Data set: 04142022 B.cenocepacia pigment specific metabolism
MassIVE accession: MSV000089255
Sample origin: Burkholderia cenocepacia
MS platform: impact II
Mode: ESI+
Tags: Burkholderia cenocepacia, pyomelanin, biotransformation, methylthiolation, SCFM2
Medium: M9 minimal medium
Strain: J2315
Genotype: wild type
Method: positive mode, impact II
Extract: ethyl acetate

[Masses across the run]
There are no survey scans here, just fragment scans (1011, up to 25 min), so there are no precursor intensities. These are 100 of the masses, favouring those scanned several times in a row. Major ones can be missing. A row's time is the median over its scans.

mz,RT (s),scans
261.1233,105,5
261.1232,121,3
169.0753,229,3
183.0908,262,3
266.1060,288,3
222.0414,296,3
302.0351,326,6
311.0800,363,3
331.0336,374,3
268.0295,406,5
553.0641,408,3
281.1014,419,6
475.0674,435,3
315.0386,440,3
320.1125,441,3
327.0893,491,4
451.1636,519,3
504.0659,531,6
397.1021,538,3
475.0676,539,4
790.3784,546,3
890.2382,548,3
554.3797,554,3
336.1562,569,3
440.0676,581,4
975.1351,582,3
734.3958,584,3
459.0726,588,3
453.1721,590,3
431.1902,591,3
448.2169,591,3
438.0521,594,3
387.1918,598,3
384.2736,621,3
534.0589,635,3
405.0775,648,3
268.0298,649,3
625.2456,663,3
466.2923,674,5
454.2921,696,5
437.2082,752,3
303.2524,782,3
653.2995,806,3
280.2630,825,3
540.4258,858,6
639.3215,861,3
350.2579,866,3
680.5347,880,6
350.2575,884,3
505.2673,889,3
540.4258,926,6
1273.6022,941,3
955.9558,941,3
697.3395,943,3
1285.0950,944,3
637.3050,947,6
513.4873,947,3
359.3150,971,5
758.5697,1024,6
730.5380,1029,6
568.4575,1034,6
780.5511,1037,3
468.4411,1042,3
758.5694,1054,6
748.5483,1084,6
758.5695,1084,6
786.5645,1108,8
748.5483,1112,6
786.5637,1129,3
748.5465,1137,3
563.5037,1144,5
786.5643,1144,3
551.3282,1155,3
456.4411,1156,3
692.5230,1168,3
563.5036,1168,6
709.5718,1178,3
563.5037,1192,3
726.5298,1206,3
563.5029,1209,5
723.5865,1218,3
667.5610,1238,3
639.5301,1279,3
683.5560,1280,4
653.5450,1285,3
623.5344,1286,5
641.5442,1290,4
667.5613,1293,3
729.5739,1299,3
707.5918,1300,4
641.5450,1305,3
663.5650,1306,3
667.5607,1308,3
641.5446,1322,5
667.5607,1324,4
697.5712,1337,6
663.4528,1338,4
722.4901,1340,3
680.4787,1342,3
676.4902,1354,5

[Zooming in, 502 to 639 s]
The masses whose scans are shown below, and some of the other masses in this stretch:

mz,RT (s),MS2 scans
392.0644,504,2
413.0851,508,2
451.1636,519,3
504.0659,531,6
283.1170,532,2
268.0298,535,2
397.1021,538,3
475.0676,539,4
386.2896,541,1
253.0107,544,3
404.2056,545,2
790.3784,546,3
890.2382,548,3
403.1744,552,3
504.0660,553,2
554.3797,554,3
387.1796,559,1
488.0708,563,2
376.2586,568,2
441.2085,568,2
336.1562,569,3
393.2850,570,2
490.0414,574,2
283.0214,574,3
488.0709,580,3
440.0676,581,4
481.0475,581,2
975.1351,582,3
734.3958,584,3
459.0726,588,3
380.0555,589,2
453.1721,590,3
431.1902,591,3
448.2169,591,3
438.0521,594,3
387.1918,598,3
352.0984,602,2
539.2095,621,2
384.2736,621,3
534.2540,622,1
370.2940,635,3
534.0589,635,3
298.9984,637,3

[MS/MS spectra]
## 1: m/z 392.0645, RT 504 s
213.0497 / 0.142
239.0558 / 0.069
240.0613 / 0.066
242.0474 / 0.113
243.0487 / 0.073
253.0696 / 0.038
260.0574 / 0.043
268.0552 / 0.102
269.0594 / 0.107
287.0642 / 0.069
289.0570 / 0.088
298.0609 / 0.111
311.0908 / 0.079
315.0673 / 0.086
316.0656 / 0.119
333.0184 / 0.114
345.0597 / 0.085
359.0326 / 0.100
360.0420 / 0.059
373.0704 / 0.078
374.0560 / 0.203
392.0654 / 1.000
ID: Unassigned.

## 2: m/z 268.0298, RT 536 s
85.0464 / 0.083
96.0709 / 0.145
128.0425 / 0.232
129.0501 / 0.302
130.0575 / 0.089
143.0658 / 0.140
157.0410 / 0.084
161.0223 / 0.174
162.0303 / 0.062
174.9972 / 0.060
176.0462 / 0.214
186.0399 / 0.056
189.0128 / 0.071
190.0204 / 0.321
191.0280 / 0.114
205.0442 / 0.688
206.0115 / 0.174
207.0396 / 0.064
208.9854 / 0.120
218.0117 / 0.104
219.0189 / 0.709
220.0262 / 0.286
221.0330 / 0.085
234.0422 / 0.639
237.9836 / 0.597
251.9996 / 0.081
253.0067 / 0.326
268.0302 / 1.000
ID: Losses from the precursor: H2S to 234.0422, CH4S to 220.0262.

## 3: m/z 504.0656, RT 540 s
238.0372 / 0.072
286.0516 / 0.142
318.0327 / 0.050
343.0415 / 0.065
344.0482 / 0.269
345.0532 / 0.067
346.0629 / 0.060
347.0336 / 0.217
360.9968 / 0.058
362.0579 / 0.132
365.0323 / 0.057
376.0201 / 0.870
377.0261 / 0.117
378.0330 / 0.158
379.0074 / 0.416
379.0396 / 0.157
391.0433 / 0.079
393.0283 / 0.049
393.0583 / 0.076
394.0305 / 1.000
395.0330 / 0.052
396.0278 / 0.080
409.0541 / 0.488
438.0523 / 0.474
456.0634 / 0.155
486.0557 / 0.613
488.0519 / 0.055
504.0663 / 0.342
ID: Losses from the precursor: H2O to 486.0557, CH4S to 456.0634. Ranked ion formulas (unconfirmed): C20H20NNaO11P+, score 0.35.

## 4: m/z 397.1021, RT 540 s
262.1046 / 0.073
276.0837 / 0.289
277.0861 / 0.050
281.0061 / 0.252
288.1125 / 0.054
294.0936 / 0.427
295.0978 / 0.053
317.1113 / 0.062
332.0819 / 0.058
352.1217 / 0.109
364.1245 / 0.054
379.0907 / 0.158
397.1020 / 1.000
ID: Losses from the precursor: H2O to 379.0907. Ranked ion formulas (unconfirmed): C18H19F2N2O4S+, score 0.46; C21H18FN2O3S+, score 0.33; C13H22N2O10P+, score 0.10.

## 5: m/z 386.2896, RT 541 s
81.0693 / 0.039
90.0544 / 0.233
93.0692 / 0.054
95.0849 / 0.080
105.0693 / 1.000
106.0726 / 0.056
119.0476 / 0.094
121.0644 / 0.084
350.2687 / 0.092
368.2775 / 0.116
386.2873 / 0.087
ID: C21H40NO5+; most likely C21H39NO5 as [M+H]+. No structure assigned.
Peak formulas, by exact mass: 386.2873 = C21H40NO5+ (precursor); 368.2775 = C21H38NO4+ (H2O lost); 350.2687 = C21H36NO3+ (2 H2O lost); 121.0644 = C8H9O+; 105.0693 = C8H9+; 95.0849 = C7H11+; 93.0692 = C7H9+; 90.0544 = C3H8NO2+

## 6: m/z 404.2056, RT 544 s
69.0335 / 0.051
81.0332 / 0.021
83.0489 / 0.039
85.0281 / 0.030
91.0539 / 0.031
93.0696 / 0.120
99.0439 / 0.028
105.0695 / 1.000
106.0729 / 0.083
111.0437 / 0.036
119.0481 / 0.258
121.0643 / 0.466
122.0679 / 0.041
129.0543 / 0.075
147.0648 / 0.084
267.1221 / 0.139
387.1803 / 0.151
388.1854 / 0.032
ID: C22H30NO6+; most likely C22H26O6 as [M+NH4]+. No structure assigned.
Peak formulas, by exact mass: 387.1803 = C22H27O6+ (NH3 lost); 267.1221 = C14H19O5+; 147.0648 = C6H11O4+; 129.0543 = C6H9O3+; 121.0643 = C8H9O+; 119.0481 = C8H7O+; 105.0695 = C8H9+; 93.0696 = C7H9+; 69.0335 = C4H5O+
Chance of each structure for C22H26O6 [M+NH4]+: Cc1ccc(C2OC3COC(c4ccc(C)cc4)OC3C(C(O)CO)O2)cc1 (47%); Cc1ccc(C2OCC(C(O)C(O)C3COC(c4ccc(C)cc4)O3)O2)cc1 (9%); Cc1ccccc1C1OC2COC(c3ccccc3C)OC2C(C(O)CO)O1 (4%); Cc1ccc(C2OCC(C3OC(c4ccc(C)cc4)OC3C(O)CO)O2)cc1 (3%); other (37%)

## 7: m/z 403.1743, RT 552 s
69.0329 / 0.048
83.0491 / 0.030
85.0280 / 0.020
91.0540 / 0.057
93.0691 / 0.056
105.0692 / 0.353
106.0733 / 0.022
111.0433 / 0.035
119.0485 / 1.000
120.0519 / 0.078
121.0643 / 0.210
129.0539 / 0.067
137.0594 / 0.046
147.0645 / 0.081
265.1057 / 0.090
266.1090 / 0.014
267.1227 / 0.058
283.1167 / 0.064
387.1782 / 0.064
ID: C22H27O7+; most likely C22H26O7 as [M+H]+. No structure assigned. Likely class: Benzene and substituted derivatives.
Peak formulas, by exact mass: 283.1167 = C14H19O6+; 267.1227 = C14H19O5+; 265.1057 = C14H17O5+; 147.0645 = C6H11O4+; 137.0594 = C8H9O2+; 129.0539 = C6H9O3+; 121.0643 = C8H9O+; 119.0485 = C8H7O+; 105.0692 = C8H9+; 93.0691 = C7H9+; 91.0540 = C7H7+; 69.0329 = C4H5O+
Chance of each structure for C22H26O7 [M+H]+: Cc1ccc(C2OC3COC(c4ccc(CO)cc4)OC3C(C(O)CO)O2)cc1 (in silico) (6%); Cc1ccc(C2OCC3OC(c4ccc(CO)cc4)OC(C(O)CO)C3O2)cc1 (in silico) (4%); Cc1ccc(C(=O)OCC(O)C(O)C(O)C2COC(c3ccc(C)cc3)O2)cc1 (in silico) (4%); other (86%)

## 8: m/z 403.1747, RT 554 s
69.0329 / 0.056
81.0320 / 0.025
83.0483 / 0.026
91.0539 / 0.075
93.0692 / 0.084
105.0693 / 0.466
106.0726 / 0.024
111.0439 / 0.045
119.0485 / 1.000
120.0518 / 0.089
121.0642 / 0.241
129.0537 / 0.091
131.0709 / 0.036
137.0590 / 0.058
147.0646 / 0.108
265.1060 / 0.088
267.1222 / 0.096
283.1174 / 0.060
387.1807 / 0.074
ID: C22H27O7+; most likely C22H26O7 as [M+H]+. No structure assigned.
Peak formulas, by exact mass: 283.1174 = C14H19O6+; 267.1222 = C14H19O5+; 265.1060 = C14H17O5+; 147.0646 = C6H11O4+; 137.0590 = C8H9O2+; 129.0537 = C6H9O3+; 121.0642 = C8H9O+; 119.0485 = C8H7O+; 111.0439 = C6H7O2+; 105.0693 = C8H9+; 93.0692 = C7H9+; 91.0539 = C7H7+; 69.0329 = C4H5O+
Chance of each structure for C22H26O7 [M+H]+: Cc1ccc(C2OC3COC(c4ccc(CO)cc4)OC3C(C(O)CO)O2)cc1 (in silico) (6%); Cc1ccc(C2OCC3OC(c4ccc(CO)cc4)OC(C(O)CO)C3O2)cc1 (in silico) (4%); Cc1ccc(C(=O)OCC(O)C(O)C(O)C2COC(c3ccc(C)cc3)O2)cc1 (in silico) (4%); other (86%)

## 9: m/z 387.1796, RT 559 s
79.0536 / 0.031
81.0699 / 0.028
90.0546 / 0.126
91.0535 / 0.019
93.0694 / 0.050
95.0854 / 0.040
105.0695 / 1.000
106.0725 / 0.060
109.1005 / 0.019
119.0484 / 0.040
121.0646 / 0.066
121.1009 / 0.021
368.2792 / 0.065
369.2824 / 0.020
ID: C22H27O6+; most likely C22H26O6 as [M+H]+. No structure assigned.
Peak formulas, by exact mass: 121.0646 = C8H9O+; 105.0695 = C8H9+; 95.0854 = C7H11+; 93.0694 = C7H9+
Chance of each structure for C22H26O6 [M+H]+: Cc1ccc(C2OC3COC(c4ccc(C)cc4)OC3C(C(O)CO)O2)cc1 (51%); Cc1ccc(C2OCC(C3OC(c4ccc(C)cc4)OC3C(O)CO)O2)cc1 (5%); Cc1ccc(C2OCC(C(O)C(O)C3COC(c4ccc(C)cc4)O3)O2)cc1 (4%); other (40%)

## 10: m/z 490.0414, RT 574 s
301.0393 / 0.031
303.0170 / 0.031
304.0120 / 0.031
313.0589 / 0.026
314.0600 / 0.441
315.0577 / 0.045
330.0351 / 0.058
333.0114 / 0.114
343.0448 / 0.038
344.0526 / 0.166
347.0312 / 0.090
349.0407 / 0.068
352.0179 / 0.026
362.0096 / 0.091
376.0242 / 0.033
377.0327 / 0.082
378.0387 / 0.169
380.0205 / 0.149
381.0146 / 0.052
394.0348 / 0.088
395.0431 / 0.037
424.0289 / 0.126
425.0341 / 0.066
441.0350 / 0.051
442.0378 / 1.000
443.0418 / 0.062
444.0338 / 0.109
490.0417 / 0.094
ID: Losses from the precursor: CH2O2 to 444.0338, CH4S to 442.0378.

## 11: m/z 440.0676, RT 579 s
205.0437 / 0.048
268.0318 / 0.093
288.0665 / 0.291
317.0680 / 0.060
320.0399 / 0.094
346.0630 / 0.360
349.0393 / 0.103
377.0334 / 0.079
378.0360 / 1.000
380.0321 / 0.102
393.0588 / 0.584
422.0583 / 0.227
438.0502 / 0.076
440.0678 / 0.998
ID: Precursor ion composition C17H8F2N9O4+; no structure assigned.
Peak formulas, by exact mass: 440.0678 = C17H8F2N9O4+ (precursor); 393.0588 = C17H8FN7O4+•

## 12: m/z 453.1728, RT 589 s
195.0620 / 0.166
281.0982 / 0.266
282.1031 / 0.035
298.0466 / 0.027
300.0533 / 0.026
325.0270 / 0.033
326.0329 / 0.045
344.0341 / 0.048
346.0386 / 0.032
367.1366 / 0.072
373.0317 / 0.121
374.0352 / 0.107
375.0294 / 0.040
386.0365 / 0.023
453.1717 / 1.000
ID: C20H30NaO10+; most likely C20H30O10 as [M+Na]+. No structure assigned.
Peak formulas, by exact mass: 453.1717 = C20H30NaO10+ (precursor); 281.0982 = C12H18NaO6+; 195.0620 = C8H12NaO4+
Chance of each structure for C20H30O10 [M+Na]+: CC1CC(=O)OC(C)CC(=O)OC(C)CC(=O)OC(C)CC(=O)OC(C)CC(=O)O1 (41%); CCC1OC(=O)C(CC)OC(=O)C(CC)OC(=O)C(CC)OC(=O)C(CC)OC1=O (3%); other (56%)

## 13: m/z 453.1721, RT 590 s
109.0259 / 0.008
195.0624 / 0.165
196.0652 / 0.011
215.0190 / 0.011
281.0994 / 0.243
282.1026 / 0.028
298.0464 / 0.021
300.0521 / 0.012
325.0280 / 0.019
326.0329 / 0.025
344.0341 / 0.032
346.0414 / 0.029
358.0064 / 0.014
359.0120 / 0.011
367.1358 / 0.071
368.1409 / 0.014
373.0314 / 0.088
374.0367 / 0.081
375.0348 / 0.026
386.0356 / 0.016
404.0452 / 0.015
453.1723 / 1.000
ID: C20H30NaO10+; most likely C20H30O10 as [M+Na]+. No structure assigned.
Peak formulas, by exact mass: 453.1723 = C20H30NaO10+ (precursor); 215.0190 = C8H7O7+; 195.0624 = C8H12NaO4+
Chance of each structure for C20H30O10 [M+Na]+: CC1CC(=O)OC(C)CC(=O)OC(C)CC(=O)OC(C)CC(=O)OC(C)CC(=O)O1 (41%); CCC1OC(=O)C(CC)OC(=O)C(CC)OC(=O)C(CC)OC(=O)C(CC)OC1=O (3%); other (56%)

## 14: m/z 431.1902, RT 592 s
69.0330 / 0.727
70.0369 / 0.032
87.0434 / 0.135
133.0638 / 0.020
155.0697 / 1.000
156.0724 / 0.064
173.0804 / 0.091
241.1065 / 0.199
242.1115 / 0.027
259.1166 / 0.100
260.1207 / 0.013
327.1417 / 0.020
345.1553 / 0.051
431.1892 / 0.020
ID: Appears at about the same time as scan 12, and together they fit one molecule, C20H30O10, as [M+Na]+ there and [M+H]+ here. [M+H]+ of C20H30O10; best candidate, uncertain: CC1CC(=O)OC(C)CC(=O)OC(C)CC(=O)OC(C)CC(=O)OC(C)CC(=O)O1.
Peak formulas, by exact mass: 431.1892 = C20H31O10+ (precursor); 345.1553 = C16H25O8+ (C4H6O2 lost); 259.1166 = C12H19O6+; 241.1065 = C12H17O5+; 173.0804 = C8H13O4+; 155.0697 = C8H11O3+; 87.0434 = C4H7O2+; 69.0330 = C4H5O+
Chance of each structure for C20H30O10 [M+H]+: CC1CC(=O)OC(C)CC(=O)OC(C)CC(=O)OC(C)CC(=O)OC(C)CC(=O)O1 (56%); other (44%)

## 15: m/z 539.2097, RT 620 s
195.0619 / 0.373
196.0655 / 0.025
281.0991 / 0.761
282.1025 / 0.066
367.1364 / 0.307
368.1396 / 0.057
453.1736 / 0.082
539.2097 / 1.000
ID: Ion formula C24H36NaO12+; adduct and structure open.
Peak formulas, by exact mass: 539.2097 = C24H36NaO12+ (precursor); 281.0991 = C12H18NaO6+; 195.0619 = C8H12NaO4+

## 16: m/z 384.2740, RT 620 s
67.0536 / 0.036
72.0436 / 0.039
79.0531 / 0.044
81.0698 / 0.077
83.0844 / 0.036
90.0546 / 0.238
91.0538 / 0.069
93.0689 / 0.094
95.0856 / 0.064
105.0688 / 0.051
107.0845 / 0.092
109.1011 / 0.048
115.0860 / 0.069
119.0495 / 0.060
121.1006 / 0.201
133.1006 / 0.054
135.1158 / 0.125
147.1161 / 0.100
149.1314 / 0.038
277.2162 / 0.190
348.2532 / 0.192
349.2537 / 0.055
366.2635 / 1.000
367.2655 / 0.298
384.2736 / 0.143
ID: C21H38NO5+; most likely C21H37NO5 as [M+H]+. No structure assigned.
Peak formulas, by exact mass: 384.2736 = C21H38NO5+ (precursor); 366.2635 = C21H36NO4+ (H2O lost); 348.2532 = C21H34NO3+ (2 H2O lost); 277.2162 = C18H29O2+; 147.1161 = C11H15+; 135.1158 = C10H15+; 133.1006 = C10H13+; 121.1006 = C9H13+; 119.0495 = C8H7O+; 109.1011 = C8H13+; 107.0845 = C8H11+; 105.0688 = C8H9+; 95.0856 = C7H11+; 93.0689 = C7H9+; 91.0538 = C7H7+; 90.0546 = C3H8NO2+; 81.0698 = C6H9+; 79.0531 = C6H7+

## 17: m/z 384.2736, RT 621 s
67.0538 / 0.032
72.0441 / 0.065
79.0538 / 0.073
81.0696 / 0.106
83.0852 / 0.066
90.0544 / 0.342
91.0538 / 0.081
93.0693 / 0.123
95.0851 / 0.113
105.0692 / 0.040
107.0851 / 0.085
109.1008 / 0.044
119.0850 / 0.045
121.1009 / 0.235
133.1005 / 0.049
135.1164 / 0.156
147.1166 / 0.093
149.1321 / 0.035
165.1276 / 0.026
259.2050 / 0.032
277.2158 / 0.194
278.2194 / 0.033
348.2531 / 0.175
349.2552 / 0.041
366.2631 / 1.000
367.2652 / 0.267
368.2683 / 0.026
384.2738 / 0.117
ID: C21H38NO5+; most likely C21H37NO5 as [M+H]+. No structure assigned.
Peak formulas, by exact mass: 384.2738 = C21H38NO5+ (precursor); 366.2631 = C21H36NO4+ (H2O lost); 348.2531 = C21H34NO3+ (2 H2O lost); 277.2158 = C18H29O2+; 147.1166 = C11H15+; 135.1164 = C10H15+; 133.1005 = C10H13+; 121.1009 = C9H13+; 119.0850 = C9H11+; 109.1008 = C8H13+; 107.0851 = C8H11+; 105.0692 = C8H9+; 95.0851 = C7H11+; 93.0693 = C7H9+; 91.0538 = C7H7+; 90.0544 = C3H8NO2+; 83.0852 = C6H11+; 81.0696 = C6H9+; 79.0538 = C6H7+; 72.0441 = C3H6NO+

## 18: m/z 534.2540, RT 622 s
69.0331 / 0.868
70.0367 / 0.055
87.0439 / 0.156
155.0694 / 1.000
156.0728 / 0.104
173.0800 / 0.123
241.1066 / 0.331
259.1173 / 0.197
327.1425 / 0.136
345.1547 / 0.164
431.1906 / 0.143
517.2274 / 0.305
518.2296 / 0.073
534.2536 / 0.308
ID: [M+NH4]+ of C24H36O12; best candidate, uncertain: CC1CC(=O)OC(C)CC(=O)OC(C)CC(=O)OC(C)CC(=O)OC(C)CC(=O)OC(C)CC(=O)O1.
Peak formulas, by exact mass: 534.2536 = C24H40NO12+ (precursor); 517.2274 = C24H37O12+ (NH3 lost); 431.1906 = C20H31O10+; 345.1547 = C16H25O8+; 327.1425 = C16H23O7+; 259.1173 = C12H19O6+; 241.1066 = C12H17O5+; 173.0800 = C8H13O4+; 155.0694 = C8H11O3+; 87.0439 = C4H7O2+; 69.0331 = C4H5O+
Chance of each structure for C24H36O12 [M+NH4]+: CC1CC(=O)OC(C)CC(=O)OC(C)CC(=O)OC(C)CC(=O)OC(C)CC(=O)OC(C)CC(=O)O1 (53%); other (47%)

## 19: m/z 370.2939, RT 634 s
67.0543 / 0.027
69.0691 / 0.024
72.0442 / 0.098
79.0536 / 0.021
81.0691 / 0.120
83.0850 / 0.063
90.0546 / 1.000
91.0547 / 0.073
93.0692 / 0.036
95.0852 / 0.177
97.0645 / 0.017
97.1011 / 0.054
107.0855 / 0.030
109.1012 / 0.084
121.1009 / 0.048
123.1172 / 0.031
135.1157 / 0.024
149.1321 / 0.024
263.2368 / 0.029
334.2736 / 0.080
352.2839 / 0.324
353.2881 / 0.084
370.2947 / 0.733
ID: Ion formula C21H40NO4+; adduct and structure open.
Peak formulas, by exact mass: 370.2947 = C21H40NO4+ (precursor); 352.2839 = C21H38NO3+ (H2O lost); 334.2736 = C21H36NO2+ (2 H2O lost); 121.1009 = C9H13+; 109.1012 = C8H13+; 97.1011 = C7H13+; 95.0852 = C7H11+; 91.0547 = C7H7+; 90.0546 = C3H8NO2+; 83.0850 = C6H11+; 81.0691 = C6H9+; 72.0442 = C3H6NO+

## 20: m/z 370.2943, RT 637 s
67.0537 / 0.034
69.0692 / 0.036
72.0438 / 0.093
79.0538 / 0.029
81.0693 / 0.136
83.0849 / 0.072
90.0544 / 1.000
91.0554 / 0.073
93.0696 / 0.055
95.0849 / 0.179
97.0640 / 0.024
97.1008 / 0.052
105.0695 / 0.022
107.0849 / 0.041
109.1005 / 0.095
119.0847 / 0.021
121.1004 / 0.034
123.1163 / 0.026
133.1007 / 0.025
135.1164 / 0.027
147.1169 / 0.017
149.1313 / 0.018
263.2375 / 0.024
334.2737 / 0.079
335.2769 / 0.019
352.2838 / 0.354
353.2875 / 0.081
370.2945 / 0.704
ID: Ion formula C21H40NO4+; adduct and structure open.
Peak formulas, by exact mass: 370.2945 = C21H40NO4+ (precursor); 352.2838 = C21H38NO3+ (H2O lost); 334.2737 = C21H36NO2+ (2 H2O lost); 109.1005 = C8H13+; 107.0849 = C8H11+; 97.1008 = C7H13+; 95.0849 = C7H11+; 93.0696 = C7H9+; 90.0544 = C3H8NO2+; 83.0849 = C6H11+; 81.0693 = C6H9+; 72.0438 = C3H6NO+

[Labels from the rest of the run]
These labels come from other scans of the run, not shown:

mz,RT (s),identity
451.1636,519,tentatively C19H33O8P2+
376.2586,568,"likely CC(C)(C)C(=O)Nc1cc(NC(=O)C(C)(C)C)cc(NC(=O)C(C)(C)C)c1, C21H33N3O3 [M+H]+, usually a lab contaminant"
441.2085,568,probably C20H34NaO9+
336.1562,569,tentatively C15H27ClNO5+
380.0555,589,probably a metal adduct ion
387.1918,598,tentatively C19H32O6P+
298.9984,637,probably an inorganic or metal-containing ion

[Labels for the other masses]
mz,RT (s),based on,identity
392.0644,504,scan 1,unlabelled
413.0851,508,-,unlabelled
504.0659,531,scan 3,unlabelled
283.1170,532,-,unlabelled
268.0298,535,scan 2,unlabelled
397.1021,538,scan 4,unlabelled
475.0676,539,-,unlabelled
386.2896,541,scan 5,probably C21H39NO5 [M+H]+
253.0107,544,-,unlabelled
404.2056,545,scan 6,probably C22H26O6 [M+NH4]+
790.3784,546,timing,probably [2M+NH4]+ of the molecule that gives 404.2056 (C22H26O6)
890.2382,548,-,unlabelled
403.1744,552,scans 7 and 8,probably C22H26O7 [M+H]+
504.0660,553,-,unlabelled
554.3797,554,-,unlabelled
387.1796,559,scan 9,probably C22H26O6 [M+H]+
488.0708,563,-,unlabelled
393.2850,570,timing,"probably [M+NH4]+ of the molecule that gives 376.2586 (C21H33N3O3), usually a lab contaminant"
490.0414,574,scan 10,unlabelled
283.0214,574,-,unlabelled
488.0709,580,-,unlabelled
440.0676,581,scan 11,C17H8F2N9O4+
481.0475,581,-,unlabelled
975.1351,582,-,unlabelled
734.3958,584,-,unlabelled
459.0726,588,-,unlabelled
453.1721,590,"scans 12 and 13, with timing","probably [M+Na]+ of the molecule that gives 431.1902 (C20H30O10), usually a lab contaminant"
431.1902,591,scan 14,"tentatively CC1CC(=O)OC(C)CC(=O)OC(C)CC(=O)OC(C)CC(=O)OC(C)CC(=O)O1, C20H30O10 [M+H]+, usually a lab contaminant"
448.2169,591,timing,"probably [M+NH4]+ of the molecule that gives 431.1902 (C20H30O10), usually a lab contaminant"
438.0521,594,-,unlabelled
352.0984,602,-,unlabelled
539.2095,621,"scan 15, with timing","probably [M+Na]+ of the molecule that gives 534.2540 (C24H36O12), usually a lab contaminant"
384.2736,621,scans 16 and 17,probably C21H37NO5 [M+H]+
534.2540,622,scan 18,"tentatively CC1CC(=O)OC(C)CC(=O)OC(C)CC(=O)OC(C)CC(=O)OC(C)CC(=O)OC(C)CC(=O)O1, C24H36O12 [M+NH4]+, usually a lab contaminant"
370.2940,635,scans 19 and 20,C21H40NO4+
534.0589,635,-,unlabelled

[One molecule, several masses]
- At 545 s, 2 masses probably come from one molecule, C22H26O6: 404.2056 [M+NH4]+ and 790.3784 [2M+NH4]+.
- At 568 s, 2 masses probably come from one molecule, likely CC(C)(C)C(=O)Nc1cc(NC(=O)C(C)(C)C)cc(NC(=O)C(C)(C)C)c1 (C21H33N3O3), usually a lab contaminant: 376.2586 [M+H]+ and 393.2850 [M+NH4]+.
- At 591 s, 3 masses probably come from one molecule, tentatively CC1CC(=O)OC(C)CC(=O)OC(C)CC(=O)OC(C)CC(=O)OC(C)CC(=O)O1 (C20H30O10), usually a lab contaminant: 431.1902 [M+H]+, 453.1721 [M+Na]+ and 448.2169 [M+NH4]+.
- At 622 s, 2 masses probably come from one molecule, tentatively CC1CC(=O)OC(C)CC(=O)OC(C)CC(=O)OC(C)CC(=O)OC(C)CC(=O)OC(C)CC(=O)O1 (C24H36O12), usually a lab contaminant: 534.2540 [M+NH4]+ and 539.2095 [M+Na]+.